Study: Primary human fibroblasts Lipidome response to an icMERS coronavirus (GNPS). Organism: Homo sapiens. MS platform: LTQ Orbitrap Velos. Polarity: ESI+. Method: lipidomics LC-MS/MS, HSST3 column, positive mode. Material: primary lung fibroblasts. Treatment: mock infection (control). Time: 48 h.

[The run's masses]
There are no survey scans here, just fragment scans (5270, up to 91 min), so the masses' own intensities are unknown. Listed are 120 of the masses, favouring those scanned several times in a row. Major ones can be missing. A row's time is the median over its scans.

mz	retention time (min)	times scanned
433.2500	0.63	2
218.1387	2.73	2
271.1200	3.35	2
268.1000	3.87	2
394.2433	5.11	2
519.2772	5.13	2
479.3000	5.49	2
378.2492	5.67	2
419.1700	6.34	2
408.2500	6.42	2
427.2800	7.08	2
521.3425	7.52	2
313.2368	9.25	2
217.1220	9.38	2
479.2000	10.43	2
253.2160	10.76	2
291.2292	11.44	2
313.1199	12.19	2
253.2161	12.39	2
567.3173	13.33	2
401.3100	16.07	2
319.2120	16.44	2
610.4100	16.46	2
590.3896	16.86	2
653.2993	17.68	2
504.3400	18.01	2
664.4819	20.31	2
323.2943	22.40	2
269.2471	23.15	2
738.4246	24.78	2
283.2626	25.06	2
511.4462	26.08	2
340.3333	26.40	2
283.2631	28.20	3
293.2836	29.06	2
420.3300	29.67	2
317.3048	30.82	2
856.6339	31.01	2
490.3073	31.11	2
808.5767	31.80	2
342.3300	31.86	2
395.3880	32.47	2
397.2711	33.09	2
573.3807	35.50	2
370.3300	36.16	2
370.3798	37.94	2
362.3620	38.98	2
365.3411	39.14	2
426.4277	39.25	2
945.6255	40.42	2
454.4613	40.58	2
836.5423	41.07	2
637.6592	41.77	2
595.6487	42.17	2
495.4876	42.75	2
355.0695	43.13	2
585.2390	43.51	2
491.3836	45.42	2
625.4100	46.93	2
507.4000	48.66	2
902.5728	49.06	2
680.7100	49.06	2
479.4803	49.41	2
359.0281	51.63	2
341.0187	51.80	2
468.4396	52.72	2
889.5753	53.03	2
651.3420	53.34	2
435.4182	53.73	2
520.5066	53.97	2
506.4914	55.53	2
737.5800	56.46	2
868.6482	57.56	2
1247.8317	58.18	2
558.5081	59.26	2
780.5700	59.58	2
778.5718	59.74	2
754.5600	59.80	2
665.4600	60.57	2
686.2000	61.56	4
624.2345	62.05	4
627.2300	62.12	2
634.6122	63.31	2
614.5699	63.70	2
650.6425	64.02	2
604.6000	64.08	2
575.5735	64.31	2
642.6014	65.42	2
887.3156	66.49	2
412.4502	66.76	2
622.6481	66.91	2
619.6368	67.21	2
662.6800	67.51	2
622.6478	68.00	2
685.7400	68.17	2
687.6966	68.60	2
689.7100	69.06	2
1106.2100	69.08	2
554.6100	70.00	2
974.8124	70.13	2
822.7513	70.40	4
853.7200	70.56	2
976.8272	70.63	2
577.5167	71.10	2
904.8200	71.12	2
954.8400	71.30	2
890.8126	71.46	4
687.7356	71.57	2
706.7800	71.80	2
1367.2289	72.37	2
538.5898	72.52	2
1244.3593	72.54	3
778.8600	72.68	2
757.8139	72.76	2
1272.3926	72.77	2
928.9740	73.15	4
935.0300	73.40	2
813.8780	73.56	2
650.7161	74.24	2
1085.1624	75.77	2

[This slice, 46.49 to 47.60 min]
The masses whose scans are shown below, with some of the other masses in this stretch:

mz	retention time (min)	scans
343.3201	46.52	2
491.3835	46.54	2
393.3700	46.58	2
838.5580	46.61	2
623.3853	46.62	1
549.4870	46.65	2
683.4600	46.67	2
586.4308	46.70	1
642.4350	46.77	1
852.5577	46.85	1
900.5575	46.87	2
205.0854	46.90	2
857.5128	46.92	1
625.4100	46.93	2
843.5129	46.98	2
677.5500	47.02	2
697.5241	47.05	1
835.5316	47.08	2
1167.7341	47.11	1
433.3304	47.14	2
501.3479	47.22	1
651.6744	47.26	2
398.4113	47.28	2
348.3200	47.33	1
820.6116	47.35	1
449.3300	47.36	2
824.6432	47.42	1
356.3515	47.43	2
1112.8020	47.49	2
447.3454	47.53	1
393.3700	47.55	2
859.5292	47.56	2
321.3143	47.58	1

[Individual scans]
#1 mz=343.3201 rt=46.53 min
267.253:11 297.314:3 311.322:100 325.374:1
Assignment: Ion formula probably C21H43O3+. Some main peaks are unassigned, so the spectrum may be mixed.

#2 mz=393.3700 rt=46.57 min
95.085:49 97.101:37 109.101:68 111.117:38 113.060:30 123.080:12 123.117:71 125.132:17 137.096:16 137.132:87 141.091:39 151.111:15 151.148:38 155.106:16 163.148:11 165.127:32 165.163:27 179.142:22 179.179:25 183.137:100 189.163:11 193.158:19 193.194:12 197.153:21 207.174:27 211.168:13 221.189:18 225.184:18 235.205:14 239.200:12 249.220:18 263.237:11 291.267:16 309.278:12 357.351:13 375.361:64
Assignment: Ion formula probably C26H49O2+. Confidence 0.82.
Peaks: 375.361: C26H47O+ (loss of H2O); 357.351: C26H45+ (loss of 2 H2O); 309.278: C20H37O2+ (loss of C6H12); 291.267: C20H35O+; 263.237: C18H31O+; 249.220: C17H29O+; 239.200: C15H27O2+; 235.205: C16H27O+; 225.184: C14H25O2+; 221.189: C15H25O+; 211.168: C13H23O2+; 207.174: C14H23O+; 197.153: C12H21O2+; 193.194: C14H25+; 193.158: C13H21O+; 189.163: C14H21+; 183.137: C11H19O2+; 179.179: C13H23+; 179.142: C12H19O+; 165.163: C12H21+; 165.127: C11H17O+; 163.148: C12H19+; 155.106: C9H15O2+; 151.148: C11H19+; 151.111: C10H15O+; 141.091: C8H13O2+; 137.132: C10H17+; 137.096: C9H13O+; 125.132: C9H17+; 123.117: C9H15+; 123.080: C8H11O+; 113.060: C6H9O2+; 111.117: C8H15+; 109.101: C8H13+; 97.101: C7H13+; 95.085: C7H11+

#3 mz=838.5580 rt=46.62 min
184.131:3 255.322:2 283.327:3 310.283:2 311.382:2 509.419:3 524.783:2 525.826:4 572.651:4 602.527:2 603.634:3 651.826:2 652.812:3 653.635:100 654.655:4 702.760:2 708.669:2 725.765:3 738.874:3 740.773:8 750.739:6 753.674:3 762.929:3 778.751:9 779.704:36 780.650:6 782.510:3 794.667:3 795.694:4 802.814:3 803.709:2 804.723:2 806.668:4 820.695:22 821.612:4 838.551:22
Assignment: Ion formula C46H81NO10P+; adduct and structure open. A better scan would help confirm this. Some main peaks are unassigned, so the spectrum may be mixed.

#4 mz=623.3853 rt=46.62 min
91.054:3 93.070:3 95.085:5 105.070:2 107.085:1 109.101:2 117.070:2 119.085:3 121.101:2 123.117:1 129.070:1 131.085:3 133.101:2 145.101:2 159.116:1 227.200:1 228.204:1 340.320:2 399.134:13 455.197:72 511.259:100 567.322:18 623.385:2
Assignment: Tentative formulas, best first: C45H51O2+ 0.17. Mass differences fit C4H8 to 567.322. By mass alone: 95.085 C7H11+.

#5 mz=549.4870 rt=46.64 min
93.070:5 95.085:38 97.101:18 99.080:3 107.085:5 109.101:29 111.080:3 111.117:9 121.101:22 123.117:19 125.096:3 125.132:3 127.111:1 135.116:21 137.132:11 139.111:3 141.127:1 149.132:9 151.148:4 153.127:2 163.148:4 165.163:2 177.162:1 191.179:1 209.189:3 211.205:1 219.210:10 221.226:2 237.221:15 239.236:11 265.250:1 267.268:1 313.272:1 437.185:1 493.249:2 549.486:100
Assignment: Ion C35H65O4+, likely [M+H-H2O]+ of C35H66O5; structure open. Confidence 0.92. Likely class: Glycerolipids.
Peaks: 549.486: precursor; 239.236: C16H31O+; 237.221: C16H29O+; 221.226: C16H29+; 219.210: C16H27+; 209.189: C14H25O+; 165.163: C12H21+; 163.148: C12H19+; 153.127: C10H17O+; 151.148: C11H19+; 149.132: C11H17+; 139.111: C9H15O+; 137.132: C10H17+; 135.116: C10H15+; 125.132: C9H17+; 125.096: C8H13O+; 123.117: C9H15+; 121.101: C9H13+; 111.117: C8H15+; 111.080: C7H11O+; 109.101: C8H13+; 107.085: C8H11+; 99.080: C6H11O+; 97.101: C7H13+; 95.085: C7H11+; 93.070: C7H9+

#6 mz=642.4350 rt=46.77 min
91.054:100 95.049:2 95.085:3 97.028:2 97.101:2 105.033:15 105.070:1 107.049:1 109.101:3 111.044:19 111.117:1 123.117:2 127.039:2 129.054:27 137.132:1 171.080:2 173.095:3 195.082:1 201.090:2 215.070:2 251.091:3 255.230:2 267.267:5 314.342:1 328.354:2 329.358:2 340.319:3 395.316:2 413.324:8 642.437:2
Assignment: Ion C38H60NO7+, likely [M+NH4]+ of C38H56O7; structure open. Confidence 0.97.
Peaks: 642.437: precursor; 413.324: C24H45O5+; 267.267: C18H35O+; 129.054: C6H9O3+; 111.044: C6H7O2+; 105.033: C7H5O+; 91.054: C7H7+
Possible structures for C38H56O7 [M+NH4]+ (probability): CCCCCCCCCCCCCCCCCC(=O)OCC(O)C1OC(c2ccccc2)OC2COC(c3ccccc3)OC21 0.06; CC(C)CCCCCCCCCCCCCCC(=O)OCC(O)C1OC(c2ccccc2)OC2COC(c3ccccc3)OC21 0.04; something else 0.90

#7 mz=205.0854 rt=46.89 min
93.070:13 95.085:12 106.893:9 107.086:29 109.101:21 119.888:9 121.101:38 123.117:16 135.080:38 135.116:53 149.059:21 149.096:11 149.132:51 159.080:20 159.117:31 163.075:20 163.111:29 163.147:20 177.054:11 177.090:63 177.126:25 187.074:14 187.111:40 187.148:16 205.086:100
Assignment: Ion formula C12H13O3+; adduct and structure open.

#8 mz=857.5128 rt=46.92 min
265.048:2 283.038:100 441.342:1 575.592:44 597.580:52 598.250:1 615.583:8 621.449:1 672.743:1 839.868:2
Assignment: A weak lead: PI 34:2, C43H79O13P, [M+Na]+. A better scan would help confirm this. Confidence 0.66.
Peaks: 597.580: C38H77O4+

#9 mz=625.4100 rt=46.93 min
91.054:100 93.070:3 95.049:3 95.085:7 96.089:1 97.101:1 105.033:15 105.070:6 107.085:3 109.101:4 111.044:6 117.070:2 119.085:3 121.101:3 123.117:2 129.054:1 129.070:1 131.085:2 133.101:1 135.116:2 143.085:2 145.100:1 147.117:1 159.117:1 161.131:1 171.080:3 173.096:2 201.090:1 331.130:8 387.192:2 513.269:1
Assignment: Tentative formulas, best first: C38H57O7+ 0.16. By mass alone: 105.070 C8H9+, 95.085 C7H11+, 91.054 C7H7+. Often a marker: 91.054 (benzyl or tropylium); isomers are possible.

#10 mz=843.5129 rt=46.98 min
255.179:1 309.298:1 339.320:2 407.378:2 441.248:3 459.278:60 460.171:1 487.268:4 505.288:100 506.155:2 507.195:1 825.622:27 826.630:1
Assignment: Ion C46H77NaO10P+, likely [M+Na]+ of C46H77O10P; structure open. Confidence 0.91. Likely class: Glycerophospholipids. A better scan would help confirm this.

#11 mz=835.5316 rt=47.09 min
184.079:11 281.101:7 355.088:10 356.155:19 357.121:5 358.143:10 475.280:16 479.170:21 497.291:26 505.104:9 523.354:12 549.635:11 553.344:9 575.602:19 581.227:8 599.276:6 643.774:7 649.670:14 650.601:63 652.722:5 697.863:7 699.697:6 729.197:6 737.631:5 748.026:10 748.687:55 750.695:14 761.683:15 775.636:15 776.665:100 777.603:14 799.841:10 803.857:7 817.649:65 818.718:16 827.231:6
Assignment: Ion formula probably C43H80O13P+. Another ion of the same compound would help confirm this. Some main peaks are unassigned, so the spectrum may be mixed.

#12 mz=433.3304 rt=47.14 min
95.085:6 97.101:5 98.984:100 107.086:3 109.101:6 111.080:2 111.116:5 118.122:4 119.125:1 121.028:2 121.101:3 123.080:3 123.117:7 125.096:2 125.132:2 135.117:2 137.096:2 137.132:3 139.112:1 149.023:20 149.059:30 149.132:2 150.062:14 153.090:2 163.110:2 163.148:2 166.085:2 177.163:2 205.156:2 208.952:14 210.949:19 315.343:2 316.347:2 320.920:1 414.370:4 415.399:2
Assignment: Ion formula probably C27H45O4+. A better scan would help confirm this. Some main peaks are unassigned, so the spectrum may be mixed.

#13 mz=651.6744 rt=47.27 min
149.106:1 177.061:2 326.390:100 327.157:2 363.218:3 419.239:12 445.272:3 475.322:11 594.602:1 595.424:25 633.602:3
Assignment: Ion formula probably C42H87N2O2+. A better scan would help confirm this. Some main peaks are unassigned, so the spectrum may be mixed.

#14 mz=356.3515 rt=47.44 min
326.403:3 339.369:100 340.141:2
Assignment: Ion formula probably C22H46NO2+. Some main peaks are unassigned, so the spectrum may be mixed.

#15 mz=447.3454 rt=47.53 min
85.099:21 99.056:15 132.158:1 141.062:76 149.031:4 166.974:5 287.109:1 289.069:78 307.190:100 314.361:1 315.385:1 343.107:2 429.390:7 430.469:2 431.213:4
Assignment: Ion formula probably C28H47O4+. Some main peaks are unassigned, so the spectrum may be mixed.

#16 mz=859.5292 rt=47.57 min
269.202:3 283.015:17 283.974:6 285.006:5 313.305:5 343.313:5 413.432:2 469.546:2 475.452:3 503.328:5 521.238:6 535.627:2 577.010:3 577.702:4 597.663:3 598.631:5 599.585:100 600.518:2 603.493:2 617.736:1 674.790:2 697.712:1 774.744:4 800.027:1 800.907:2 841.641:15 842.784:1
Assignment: Ion formula probably C43H81NaO13P+.

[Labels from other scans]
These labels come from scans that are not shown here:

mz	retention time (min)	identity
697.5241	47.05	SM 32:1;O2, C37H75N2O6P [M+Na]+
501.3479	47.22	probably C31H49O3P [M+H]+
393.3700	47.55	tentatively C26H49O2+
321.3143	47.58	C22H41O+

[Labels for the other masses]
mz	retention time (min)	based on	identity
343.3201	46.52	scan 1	tentatively C21H43O3+ (the spectrum may be mixed)
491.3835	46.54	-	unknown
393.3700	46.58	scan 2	tentatively C26H49O2+
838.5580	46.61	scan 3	probably C46H81NO10P+ (the spectrum may be mixed)
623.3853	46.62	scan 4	unknown
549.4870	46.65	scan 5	probably C35H66O5 [M+H-H2O]+
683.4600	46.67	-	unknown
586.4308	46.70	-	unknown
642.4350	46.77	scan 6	probably C38H56O7 [M+NH4]+
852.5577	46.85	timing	probably [M+NH4]+ of the molecule that gives 857.5128 (tentatively PI 34:2)
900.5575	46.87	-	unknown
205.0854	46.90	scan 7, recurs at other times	probably C12H13O3+ (perhaps background, or a peak's tail)
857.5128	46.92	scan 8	tentatively PI 34:2, C43H79O13P [M+Na]+
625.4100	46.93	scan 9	unknown
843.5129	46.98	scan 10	probably C46H77O10P [M+Na]+
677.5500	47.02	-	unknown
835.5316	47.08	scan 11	tentatively C43H80O13P+ (the spectrum may be mixed)
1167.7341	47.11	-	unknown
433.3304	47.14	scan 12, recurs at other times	tentatively C27H45O4+ (the spectrum may be mixed) (perhaps background, or a peak's tail)
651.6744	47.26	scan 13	tentatively C42H87N2O2+ (the spectrum may be mixed)
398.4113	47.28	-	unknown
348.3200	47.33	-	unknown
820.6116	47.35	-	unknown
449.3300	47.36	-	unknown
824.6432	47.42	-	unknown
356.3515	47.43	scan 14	tentatively C22H46NO2+ (the spectrum may be mixed)
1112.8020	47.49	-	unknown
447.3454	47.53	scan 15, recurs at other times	tentatively C28H47O4+ (the spectrum may be mixed) (perhaps background, or a peak's tail)
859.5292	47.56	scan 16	tentatively C43H81NaO13P+

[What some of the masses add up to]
- At 46.92 min, 2 masses probably come from one molecule, tentatively PI 34:2 (C43H79O13P): 857.5128 [M+Na]+ and 852.5577 [M+NH4]+.